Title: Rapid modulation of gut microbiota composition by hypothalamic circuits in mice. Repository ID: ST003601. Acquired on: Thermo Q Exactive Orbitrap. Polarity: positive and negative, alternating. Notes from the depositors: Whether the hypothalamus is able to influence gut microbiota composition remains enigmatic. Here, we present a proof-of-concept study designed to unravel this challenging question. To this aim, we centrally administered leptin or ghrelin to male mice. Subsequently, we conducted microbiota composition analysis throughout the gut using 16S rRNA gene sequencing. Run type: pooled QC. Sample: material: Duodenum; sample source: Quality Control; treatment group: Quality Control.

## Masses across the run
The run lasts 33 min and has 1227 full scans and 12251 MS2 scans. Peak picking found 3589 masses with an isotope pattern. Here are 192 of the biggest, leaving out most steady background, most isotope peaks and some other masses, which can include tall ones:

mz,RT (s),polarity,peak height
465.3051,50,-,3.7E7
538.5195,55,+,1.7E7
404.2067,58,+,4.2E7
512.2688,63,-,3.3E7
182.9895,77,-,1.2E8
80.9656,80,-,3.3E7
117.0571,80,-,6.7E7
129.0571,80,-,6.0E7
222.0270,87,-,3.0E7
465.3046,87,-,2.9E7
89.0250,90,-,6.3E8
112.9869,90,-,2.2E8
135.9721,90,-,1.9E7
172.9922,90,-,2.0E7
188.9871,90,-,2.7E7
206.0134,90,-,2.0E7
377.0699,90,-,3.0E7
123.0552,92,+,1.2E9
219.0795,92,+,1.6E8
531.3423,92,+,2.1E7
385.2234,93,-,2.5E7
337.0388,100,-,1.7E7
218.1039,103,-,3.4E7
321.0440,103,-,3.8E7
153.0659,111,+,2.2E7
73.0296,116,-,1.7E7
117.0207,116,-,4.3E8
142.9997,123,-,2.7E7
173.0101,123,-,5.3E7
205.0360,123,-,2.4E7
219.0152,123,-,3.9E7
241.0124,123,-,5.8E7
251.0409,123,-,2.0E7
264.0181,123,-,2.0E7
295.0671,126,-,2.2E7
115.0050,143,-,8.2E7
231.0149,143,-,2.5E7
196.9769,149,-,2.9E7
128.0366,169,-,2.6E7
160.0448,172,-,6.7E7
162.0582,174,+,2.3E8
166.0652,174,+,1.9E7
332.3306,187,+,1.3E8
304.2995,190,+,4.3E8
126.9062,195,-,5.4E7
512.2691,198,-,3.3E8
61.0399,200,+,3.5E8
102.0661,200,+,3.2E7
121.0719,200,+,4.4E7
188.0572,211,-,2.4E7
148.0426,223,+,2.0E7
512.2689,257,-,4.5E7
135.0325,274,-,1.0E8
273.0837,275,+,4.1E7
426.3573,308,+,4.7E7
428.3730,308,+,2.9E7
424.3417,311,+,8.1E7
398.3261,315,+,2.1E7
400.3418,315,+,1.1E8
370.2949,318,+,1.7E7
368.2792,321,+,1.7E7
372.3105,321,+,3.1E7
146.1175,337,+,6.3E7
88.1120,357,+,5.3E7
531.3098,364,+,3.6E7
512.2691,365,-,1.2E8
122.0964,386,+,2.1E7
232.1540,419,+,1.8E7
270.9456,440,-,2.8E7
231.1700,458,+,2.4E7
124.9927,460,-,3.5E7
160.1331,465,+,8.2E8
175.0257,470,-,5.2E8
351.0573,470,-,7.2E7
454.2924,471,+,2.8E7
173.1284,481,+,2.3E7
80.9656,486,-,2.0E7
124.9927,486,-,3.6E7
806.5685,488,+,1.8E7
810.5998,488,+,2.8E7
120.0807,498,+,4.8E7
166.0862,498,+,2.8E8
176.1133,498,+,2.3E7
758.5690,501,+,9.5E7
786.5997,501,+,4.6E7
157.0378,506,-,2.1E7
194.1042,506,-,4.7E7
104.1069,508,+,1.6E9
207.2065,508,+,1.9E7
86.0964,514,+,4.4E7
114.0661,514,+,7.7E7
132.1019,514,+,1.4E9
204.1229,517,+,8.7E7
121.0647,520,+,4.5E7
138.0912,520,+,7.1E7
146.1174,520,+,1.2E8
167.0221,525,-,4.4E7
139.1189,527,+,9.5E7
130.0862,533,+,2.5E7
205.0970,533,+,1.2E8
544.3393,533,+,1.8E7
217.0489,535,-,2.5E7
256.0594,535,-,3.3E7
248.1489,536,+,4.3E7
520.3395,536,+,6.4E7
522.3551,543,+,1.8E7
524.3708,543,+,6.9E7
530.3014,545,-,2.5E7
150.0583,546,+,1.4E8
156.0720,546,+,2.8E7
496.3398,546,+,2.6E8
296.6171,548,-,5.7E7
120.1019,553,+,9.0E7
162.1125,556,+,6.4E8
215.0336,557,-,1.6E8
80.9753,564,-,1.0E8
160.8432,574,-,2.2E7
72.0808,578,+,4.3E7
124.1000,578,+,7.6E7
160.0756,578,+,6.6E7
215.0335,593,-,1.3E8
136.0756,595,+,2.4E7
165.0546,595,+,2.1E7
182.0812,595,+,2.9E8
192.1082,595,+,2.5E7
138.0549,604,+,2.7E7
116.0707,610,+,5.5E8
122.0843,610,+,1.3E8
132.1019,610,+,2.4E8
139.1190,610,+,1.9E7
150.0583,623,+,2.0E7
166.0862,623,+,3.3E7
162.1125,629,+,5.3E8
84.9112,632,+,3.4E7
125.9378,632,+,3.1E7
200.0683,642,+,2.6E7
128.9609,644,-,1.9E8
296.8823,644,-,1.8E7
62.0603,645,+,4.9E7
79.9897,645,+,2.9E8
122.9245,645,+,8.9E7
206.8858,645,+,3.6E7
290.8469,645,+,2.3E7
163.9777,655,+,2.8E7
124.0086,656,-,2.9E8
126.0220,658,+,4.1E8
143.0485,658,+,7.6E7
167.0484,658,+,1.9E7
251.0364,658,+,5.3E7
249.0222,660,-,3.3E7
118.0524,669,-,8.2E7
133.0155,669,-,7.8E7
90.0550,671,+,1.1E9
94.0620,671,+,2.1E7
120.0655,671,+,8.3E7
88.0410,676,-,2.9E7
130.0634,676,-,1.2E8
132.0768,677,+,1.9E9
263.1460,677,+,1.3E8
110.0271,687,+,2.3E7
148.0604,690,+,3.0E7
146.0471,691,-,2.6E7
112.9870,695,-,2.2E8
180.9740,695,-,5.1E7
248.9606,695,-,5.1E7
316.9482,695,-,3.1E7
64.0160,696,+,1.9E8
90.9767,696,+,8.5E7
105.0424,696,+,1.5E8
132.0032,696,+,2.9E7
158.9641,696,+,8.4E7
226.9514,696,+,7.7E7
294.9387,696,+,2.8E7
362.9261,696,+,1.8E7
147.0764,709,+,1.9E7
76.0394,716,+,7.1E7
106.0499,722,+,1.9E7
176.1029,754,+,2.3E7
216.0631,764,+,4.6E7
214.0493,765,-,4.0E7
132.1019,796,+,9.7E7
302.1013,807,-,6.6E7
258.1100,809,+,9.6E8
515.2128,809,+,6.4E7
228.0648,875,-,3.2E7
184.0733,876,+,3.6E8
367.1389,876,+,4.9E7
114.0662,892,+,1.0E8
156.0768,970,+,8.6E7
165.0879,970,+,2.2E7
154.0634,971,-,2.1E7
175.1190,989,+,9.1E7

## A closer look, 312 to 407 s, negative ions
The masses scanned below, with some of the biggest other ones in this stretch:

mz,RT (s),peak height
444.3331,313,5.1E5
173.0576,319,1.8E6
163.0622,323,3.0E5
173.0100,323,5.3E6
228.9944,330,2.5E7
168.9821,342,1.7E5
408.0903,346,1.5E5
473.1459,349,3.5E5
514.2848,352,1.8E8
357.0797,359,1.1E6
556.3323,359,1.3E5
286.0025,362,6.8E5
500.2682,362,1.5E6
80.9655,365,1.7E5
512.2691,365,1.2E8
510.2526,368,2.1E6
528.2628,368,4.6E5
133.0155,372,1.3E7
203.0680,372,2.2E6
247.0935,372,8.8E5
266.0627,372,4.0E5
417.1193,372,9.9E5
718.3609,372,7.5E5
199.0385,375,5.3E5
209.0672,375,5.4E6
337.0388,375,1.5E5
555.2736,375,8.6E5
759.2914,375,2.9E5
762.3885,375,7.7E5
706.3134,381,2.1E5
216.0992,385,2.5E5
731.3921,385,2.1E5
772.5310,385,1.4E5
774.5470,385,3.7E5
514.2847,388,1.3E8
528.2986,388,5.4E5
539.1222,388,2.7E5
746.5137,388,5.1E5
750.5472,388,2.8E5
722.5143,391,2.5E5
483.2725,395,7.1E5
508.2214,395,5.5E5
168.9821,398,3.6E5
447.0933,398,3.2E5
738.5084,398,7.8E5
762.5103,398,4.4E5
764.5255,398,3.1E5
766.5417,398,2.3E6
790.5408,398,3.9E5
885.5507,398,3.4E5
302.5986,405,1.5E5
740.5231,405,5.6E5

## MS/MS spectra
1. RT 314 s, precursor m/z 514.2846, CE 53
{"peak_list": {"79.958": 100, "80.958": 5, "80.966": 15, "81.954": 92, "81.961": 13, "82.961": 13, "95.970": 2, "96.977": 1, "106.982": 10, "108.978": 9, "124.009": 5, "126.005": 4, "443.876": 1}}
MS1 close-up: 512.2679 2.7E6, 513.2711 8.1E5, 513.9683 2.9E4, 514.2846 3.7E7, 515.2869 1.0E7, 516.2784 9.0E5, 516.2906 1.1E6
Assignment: Likely Taurocholic acid, CC(CCC(=O)NCCS(=O)(=O)O)C1CCC2C3C(O)CC4CC(O)CCC4(C)C3CC(O)C12C or a close isomer (C26H45NO7S, [M-H]-). Some main peaks are unassigned, so the spectrum may be mixed.

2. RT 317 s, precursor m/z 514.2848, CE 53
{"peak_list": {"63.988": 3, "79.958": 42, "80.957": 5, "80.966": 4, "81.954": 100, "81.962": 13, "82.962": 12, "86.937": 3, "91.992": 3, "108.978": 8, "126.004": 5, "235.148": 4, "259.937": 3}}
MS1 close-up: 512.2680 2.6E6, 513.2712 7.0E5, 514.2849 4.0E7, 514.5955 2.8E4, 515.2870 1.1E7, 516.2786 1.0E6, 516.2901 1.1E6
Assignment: Best ion formula, uncertain: C26H44NO7S-. Some main peaks are unassigned, so the spectrum may be mixed.

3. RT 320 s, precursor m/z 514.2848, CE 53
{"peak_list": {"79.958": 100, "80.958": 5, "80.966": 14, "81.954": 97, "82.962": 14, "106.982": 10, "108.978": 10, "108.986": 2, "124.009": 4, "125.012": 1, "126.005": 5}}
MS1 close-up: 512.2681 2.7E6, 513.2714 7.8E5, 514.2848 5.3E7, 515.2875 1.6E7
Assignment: C26H44NO7S-; most likely C26H45NO7S as [M-H]-. No structure assigned. Confidence 0.85.
Possible structures for C26H45NO7S [M-H]- (probability): taurohyocholic acid, CC(CCC(=O)NCCS(=O)(=O)O)C1CCC2C3C(O)C(O)C4CC(O)CCC4(C)C3CCC12C 7% | Taurocholic acid, CC(CCC(=O)NCCS(=O)(=O)O)C1CCC2C3C(O)CC4CC(O)CCC4(C)C3CC(O)C12C 6% | CC(CCC(=O)NCCS(=O)(=O)O)C1CCC2C3(O)CCC4CC(O)CCC4(C)C3CC(O)C12C 4% | not listed 83%
Annotated peaks: 80.966 HO3S- | 126.005 CH4NO6-

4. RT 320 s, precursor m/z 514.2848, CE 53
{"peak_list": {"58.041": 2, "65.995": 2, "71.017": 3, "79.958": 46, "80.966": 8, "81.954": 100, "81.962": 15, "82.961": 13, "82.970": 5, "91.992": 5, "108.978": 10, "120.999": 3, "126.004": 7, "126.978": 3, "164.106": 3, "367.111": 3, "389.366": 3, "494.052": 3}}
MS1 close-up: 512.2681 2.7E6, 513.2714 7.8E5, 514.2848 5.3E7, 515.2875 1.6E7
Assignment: Best ion formula, uncertain: C26H44NO7S-. Some main peaks are unassigned, so the spectrum may be mixed.

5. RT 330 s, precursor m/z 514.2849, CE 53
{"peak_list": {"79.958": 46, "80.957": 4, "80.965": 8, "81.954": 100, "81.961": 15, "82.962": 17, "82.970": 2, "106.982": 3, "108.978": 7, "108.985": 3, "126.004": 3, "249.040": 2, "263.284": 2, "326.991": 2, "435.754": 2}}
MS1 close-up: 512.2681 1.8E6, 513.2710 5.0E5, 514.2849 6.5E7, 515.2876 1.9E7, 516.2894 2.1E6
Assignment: Best ion formula, uncertain: C26H44NO7S-. Some main peaks are unassigned, so the spectrum may be mixed.

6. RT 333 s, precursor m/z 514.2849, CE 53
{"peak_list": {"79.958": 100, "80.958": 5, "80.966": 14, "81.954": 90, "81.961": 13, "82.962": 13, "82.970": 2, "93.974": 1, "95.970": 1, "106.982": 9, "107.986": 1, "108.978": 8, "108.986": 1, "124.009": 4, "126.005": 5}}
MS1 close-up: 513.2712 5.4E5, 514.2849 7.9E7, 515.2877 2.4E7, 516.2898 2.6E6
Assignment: Likely Taurocholic acid, CC(CCC(=O)NCCS(=O)(=O)O)C1CCC2C3C(O)CC4CC(O)CCC4(C)C3CC(O)C12C or a close isomer (C26H45NO7S, [M-H]-). Some main peaks are unassigned, so the spectrum may be mixed.

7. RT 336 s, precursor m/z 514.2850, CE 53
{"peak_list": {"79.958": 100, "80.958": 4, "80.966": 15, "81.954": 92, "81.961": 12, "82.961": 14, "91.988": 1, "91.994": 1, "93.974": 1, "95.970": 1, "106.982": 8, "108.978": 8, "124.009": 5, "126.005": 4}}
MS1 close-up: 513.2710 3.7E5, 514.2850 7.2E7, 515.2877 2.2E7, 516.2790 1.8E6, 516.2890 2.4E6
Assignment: Likely Taurocholic acid, CC(CCC(=O)NCCS(=O)(=O)O)C1CCC2C3C(O)CC4CC(O)CCC4(C)C3CC(O)C12C or a close isomer (C26H45NO7S, [M-H]-). Some main peaks are unassigned, so the spectrum may be mixed.

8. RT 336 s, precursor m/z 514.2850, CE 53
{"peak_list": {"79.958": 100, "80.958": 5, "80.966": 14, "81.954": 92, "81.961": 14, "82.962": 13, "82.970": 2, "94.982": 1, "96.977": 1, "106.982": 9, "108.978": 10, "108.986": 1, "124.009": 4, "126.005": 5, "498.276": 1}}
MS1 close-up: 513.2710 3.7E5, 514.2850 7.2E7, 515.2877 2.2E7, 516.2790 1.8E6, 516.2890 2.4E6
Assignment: C26H44NO7S-; most likely C26H45NO7S as [M-H]-. No structure assigned. Confidence 0.85. Class: Steroids and steroid derivatives.
Possible structures for C26H45NO7S [M-H]- (probability): taurohyocholic acid, CC(CCC(=O)NCCS(=O)(=O)O)C1CCC2C3C(O)C(O)C4CC(O)CCC4(C)C3CCC12C 7% | Taurocholic acid, CC(CCC(=O)NCCS(=O)(=O)O)C1CCC2C3C(O)CC4CC(O)CCC4(C)C3CC(O)C12C 6% | CC(CCC(=O)NCCS(=O)(=O)O)C1CCC2C3(O)CCC4CC(O)CCC4(C)C3CC(O)C12C 4% | not listed 83%
Annotated peaks: 80.966 HO3S- | 126.005 CH4NO6-

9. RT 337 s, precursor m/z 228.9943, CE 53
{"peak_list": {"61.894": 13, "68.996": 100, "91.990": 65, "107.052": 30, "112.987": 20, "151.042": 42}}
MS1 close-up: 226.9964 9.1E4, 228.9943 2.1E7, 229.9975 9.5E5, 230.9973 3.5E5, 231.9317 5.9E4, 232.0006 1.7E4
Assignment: Ion formula C4H3F6O4-; adduct and structure open. A better scan would help confirm this.

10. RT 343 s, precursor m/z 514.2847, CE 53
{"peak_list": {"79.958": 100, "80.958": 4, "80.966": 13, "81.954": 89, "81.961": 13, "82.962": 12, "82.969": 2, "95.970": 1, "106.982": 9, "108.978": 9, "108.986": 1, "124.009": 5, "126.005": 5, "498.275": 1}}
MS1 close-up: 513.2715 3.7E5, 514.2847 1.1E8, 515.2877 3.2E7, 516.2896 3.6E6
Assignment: Likely Taurocholic acid, CC(CCC(=O)NCCS(=O)(=O)O)C1CCC2C3C(O)CC4CC(O)CCC4(C)C3CC(O)C12C or a close isomer (C26H45NO7S, [M-H]-). Some main peaks are unassigned, so the spectrum may be mixed.

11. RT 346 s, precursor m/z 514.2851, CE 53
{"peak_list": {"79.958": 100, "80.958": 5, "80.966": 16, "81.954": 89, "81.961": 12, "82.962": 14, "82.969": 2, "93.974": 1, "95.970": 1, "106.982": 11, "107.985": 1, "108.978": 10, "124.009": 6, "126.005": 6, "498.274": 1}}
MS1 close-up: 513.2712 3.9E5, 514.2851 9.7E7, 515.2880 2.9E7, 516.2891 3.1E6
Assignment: Likely Taurocholic acid, CC(CCC(=O)NCCS(=O)(=O)O)C1CCC2C3C(O)CC4CC(O)CCC4(C)C3CC(O)C12C or a close isomer (C26H45NO7S, [M-H]-).

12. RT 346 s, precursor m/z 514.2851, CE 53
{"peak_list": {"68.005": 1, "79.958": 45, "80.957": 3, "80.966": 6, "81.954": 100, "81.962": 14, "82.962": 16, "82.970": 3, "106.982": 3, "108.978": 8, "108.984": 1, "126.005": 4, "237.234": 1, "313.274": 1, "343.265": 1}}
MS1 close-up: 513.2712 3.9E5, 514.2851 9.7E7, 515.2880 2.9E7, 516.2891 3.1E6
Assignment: Best ion formula, uncertain: C26H44NO7S-. Some main peaks are unassigned, so the spectrum may be mixed.

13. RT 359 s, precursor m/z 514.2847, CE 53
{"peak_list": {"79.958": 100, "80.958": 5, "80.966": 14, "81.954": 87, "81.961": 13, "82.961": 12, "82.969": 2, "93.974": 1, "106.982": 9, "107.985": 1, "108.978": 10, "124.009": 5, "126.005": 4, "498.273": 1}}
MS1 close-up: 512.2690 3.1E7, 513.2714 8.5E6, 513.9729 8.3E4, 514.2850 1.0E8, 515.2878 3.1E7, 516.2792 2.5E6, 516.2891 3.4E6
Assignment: C26H44NO7S-; most likely C26H45NO7S as [M-H]-. No structure assigned. Confidence 0.85. Class: Steroids and steroid derivatives.
Possible structures for C26H45NO7S [M-H]- (probability): taurohyocholic acid, CC(CCC(=O)NCCS(=O)(=O)O)C1CCC2C3C(O)C(O)C4CC(O)CCC4(C)C3CCC12C 7% | Taurocholic acid, CC(CCC(=O)NCCS(=O)(=O)O)C1CCC2C3C(O)CC4CC(O)CCC4(C)C3CC(O)C12C 6% | CC(CCC(=O)NCCS(=O)(=O)O)C1CCC2C3(O)CCC4CC(O)CCC4(C)C3CC(O)C12C 4% | not listed 83%
Annotated peaks: 80.966 HO3S- | 126.005 CH4NO6-

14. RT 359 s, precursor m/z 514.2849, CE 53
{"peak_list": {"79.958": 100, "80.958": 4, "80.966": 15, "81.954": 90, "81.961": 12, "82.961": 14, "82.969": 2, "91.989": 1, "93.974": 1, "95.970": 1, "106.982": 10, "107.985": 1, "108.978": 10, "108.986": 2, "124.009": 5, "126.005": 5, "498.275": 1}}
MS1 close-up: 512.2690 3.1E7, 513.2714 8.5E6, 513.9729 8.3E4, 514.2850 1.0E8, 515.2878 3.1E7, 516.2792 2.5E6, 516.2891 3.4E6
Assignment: C26H44NO7S-; most likely C26H45NO7S as [M-H]-. No structure assigned. Confidence 0.85. Class: Steroids and steroid derivatives.
Possible structures for C26H45NO7S [M-H]- (probability): taurohyocholic acid, CC(CCC(=O)NCCS(=O)(=O)O)C1CCC2C3C(O)C(O)C4CC(O)CCC4(C)C3CCC12C 7% | Taurocholic acid, CC(CCC(=O)NCCS(=O)(=O)O)C1CCC2C3C(O)CC4CC(O)CCC4(C)C3CC(O)C12C 6% | CC(CCC(=O)NCCS(=O)(=O)O)C1CCC2C3(O)CCC4CC(O)CCC4(C)C3CC(O)C12C 4% | not listed 83%
Annotated peaks: 80.966 HO3S- | 126.005 CH4NO6-

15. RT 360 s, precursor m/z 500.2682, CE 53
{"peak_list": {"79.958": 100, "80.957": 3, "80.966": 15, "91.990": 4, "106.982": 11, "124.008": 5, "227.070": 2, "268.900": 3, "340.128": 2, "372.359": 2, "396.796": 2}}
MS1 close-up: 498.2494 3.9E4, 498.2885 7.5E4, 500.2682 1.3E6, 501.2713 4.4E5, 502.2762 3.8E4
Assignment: Likely CC(CC(=O)NCCS(=O)(=O)O)C1CCC2C3C(O)CC4CC(O)CCC4(C)C3CC(O)C12C or a close isomer (C25H43NO7S, [M-H]-). Confidence 0.84. Class: Steroids and steroid derivatives.
Possible structures for C25H43NO7S [M-H]- (probability): CC(CC(=O)NCCS(=O)(=O)O)C1CCC2C3C(O)CC4CC(O)CCC4(C)C3CC(O)C12C 16% | CC(CC(=O)NCCS(=O)(=O)O)C1CCC2C3C(O)C(O)C4CC(O)CCC4(C)C3CCC12C (in silico) 4% | CC12CCC(O)CC1CC(O)C1C2CC(O)C2(C)C(CCCC(=O)NCCS(=O)(=O)O)CCC12 3% | not listed 77%
Annotated peaks: 80.966 HO3S- | 124.008 C2H6NO3S-

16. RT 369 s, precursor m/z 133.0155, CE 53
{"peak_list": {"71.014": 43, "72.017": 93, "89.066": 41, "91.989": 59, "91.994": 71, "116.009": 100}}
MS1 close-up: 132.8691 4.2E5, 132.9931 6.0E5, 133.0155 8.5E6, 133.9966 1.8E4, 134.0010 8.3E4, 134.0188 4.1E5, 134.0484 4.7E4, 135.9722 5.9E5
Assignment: Best ion formula, uncertain: C5HN4O-. A better scan would help confirm this. Some main peaks are unassigned, so the spectrum may be mixed.

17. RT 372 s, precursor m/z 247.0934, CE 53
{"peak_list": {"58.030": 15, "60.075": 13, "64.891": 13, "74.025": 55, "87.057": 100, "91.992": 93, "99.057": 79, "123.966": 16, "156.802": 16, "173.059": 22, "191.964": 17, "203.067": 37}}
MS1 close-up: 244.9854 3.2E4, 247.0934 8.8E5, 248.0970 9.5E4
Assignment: Ion formula C9H15N2O6-; adduct and structure open. Confidence 1.00.
Annotated peaks: 58.030 C2H4NO- | 74.025 C2H4NO2- | 87.057 C3H7N2O- | 99.057 C4H7N2O- | 203.067 C7H11N2O5- (loss of C2H4O)

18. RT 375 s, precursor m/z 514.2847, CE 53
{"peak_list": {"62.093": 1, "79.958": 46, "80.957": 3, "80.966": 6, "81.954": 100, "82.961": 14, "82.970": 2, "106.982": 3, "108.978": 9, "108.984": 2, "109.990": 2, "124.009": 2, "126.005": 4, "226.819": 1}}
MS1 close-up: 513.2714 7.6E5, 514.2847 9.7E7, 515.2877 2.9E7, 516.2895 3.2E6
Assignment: Best ion formula, uncertain: C26H44NO7S-. Some main peaks are unassigned, so the spectrum may be mixed.

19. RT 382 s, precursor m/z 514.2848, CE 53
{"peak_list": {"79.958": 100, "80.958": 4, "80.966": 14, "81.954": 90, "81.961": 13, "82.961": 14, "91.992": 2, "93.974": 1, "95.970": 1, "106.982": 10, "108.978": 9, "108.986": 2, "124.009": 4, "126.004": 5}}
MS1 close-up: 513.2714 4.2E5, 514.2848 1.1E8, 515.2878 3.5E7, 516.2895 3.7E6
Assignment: Likely Taurocholic acid, CC(CCC(=O)NCCS(=O)(=O)O)C1CCC2C3C(O)CC4CC(O)CCC4(C)C3CC(O)C12C or a close isomer (C26H45NO7S, [M-H]-). Some main peaks are unassigned, so the spectrum may be mixed.

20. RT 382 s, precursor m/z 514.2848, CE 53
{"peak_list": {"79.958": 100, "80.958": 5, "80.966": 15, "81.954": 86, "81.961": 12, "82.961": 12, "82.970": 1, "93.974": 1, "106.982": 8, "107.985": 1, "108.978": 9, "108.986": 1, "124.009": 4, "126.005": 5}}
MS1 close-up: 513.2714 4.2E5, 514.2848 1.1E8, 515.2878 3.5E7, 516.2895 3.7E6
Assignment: C26H44NO7S-; most likely C26H45NO7S as [M-H]-. No structure assigned. Confidence 0.85. Class: Steroids and steroid derivatives.
Possible structures for C26H45NO7S [M-H]- (probability): taurohyocholic acid, CC(CCC(=O)NCCS(=O)(=O)O)C1CCC2C3C(O)C(O)C4CC(O)CCC4(C)C3CCC12C 7% | Taurocholic acid, CC(CCC(=O)NCCS(=O)(=O)O)C1CCC2C3C(O)CC4CC(O)CCC4(C)C3CC(O)C12C 6% | CC(CCC(=O)NCCS(=O)(=O)O)C1CCC2C3(O)CCC4CC(O)CCC4(C)C3CC(O)C12C 4% | not listed 83%
Annotated peaks: 80.966 HO3S- | 126.005 CH4NO6-

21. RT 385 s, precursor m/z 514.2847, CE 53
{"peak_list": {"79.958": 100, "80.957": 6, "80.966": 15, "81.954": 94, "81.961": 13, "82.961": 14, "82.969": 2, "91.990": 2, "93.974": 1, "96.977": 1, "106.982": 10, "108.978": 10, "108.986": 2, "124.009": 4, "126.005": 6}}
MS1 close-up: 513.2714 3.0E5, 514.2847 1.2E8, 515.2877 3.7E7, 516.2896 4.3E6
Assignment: Likely Taurocholic acid, CC(CCC(=O)NCCS(=O)(=O)O)C1CCC2C3C(O)CC4CC(O)CCC4(C)C3CC(O)C12C or a close isomer (C26H45NO7S, [M-H]-).

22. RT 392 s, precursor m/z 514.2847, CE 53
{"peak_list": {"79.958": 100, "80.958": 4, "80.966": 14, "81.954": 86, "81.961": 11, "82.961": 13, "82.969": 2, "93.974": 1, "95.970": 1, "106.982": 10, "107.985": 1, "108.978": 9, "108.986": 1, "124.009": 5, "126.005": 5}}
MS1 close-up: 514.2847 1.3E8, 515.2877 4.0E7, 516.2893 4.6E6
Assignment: C26H44NO7S-; most likely C26H45NO7S as [M-H]-. No structure assigned. Confidence 0.85. Class: Steroids and steroid derivatives.
Possible structures for C26H45NO7S [M-H]- (probability): taurohyocholic acid, CC(CCC(=O)NCCS(=O)(=O)O)C1CCC2C3C(O)C(O)C4CC(O)CCC4(C)C3CCC12C 7% | Taurocholic acid, CC(CCC(=O)NCCS(=O)(=O)O)C1CCC2C3C(O)CC4CC(O)CCC4(C)C3CC(O)C12C 6% | CC(CCC(=O)NCCS(=O)(=O)O)C1CCC2C3(O)CCC4CC(O)CCC4(C)C3CC(O)C12C 4% | not listed 83%
Annotated peaks: 80.966 HO3S- | 126.005 CH4NO6-

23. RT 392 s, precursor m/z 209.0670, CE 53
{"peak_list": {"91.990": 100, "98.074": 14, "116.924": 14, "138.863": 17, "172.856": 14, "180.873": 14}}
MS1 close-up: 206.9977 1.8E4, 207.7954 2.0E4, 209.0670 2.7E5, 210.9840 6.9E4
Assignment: Ranked ion formulas (unconfirmed): C7H13O7-, score 0.21. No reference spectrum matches.

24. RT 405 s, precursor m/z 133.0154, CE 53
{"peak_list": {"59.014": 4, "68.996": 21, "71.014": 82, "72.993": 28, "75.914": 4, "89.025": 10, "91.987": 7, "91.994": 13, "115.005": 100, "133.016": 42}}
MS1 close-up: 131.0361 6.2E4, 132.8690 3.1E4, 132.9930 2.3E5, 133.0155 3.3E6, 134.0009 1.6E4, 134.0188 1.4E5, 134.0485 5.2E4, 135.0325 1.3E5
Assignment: Best ion formula, uncertain: C5HN4O-. A better scan would help confirm this.

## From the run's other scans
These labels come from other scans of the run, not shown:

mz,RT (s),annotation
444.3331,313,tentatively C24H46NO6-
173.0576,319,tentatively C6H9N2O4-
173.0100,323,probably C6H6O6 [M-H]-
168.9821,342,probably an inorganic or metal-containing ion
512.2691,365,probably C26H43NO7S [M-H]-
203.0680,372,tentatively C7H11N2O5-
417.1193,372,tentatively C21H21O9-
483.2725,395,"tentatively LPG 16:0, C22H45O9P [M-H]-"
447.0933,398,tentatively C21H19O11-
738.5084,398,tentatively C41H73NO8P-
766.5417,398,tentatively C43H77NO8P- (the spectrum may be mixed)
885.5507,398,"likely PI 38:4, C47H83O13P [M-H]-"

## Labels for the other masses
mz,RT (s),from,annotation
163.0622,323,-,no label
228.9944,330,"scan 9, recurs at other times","probably C4H3F6O4- (perhaps background, or a peak's tail)"
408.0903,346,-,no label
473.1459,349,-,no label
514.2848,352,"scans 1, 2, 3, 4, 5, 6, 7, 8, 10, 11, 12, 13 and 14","likely Taurocholic acid or an isomer, C26H45NO7S [M-H]- (the spectrum may be mixed)"
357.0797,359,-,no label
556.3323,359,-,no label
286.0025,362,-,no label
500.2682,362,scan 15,"likely CC(CC(=O)NCCS(=O)(=O)O)C1CCC2C3C(O)CC4CC(O)CCC4(C)C3CC(O)C12C or an isomer, C25H43NO7S [M-H]-"
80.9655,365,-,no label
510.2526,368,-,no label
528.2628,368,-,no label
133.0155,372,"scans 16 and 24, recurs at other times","tentatively C5HN4O- (the spectrum may be mixed) (perhaps background, or a peak's tail)"
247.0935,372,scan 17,C9H15N2O6-
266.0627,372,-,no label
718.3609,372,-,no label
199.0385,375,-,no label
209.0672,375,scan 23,no label
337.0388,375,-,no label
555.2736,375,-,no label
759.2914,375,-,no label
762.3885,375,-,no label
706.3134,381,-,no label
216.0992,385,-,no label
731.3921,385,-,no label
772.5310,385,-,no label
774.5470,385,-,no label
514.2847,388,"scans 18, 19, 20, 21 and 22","likely Taurocholic acid or an isomer, C26H45NO7S [M-H]- (the spectrum may be mixed)"
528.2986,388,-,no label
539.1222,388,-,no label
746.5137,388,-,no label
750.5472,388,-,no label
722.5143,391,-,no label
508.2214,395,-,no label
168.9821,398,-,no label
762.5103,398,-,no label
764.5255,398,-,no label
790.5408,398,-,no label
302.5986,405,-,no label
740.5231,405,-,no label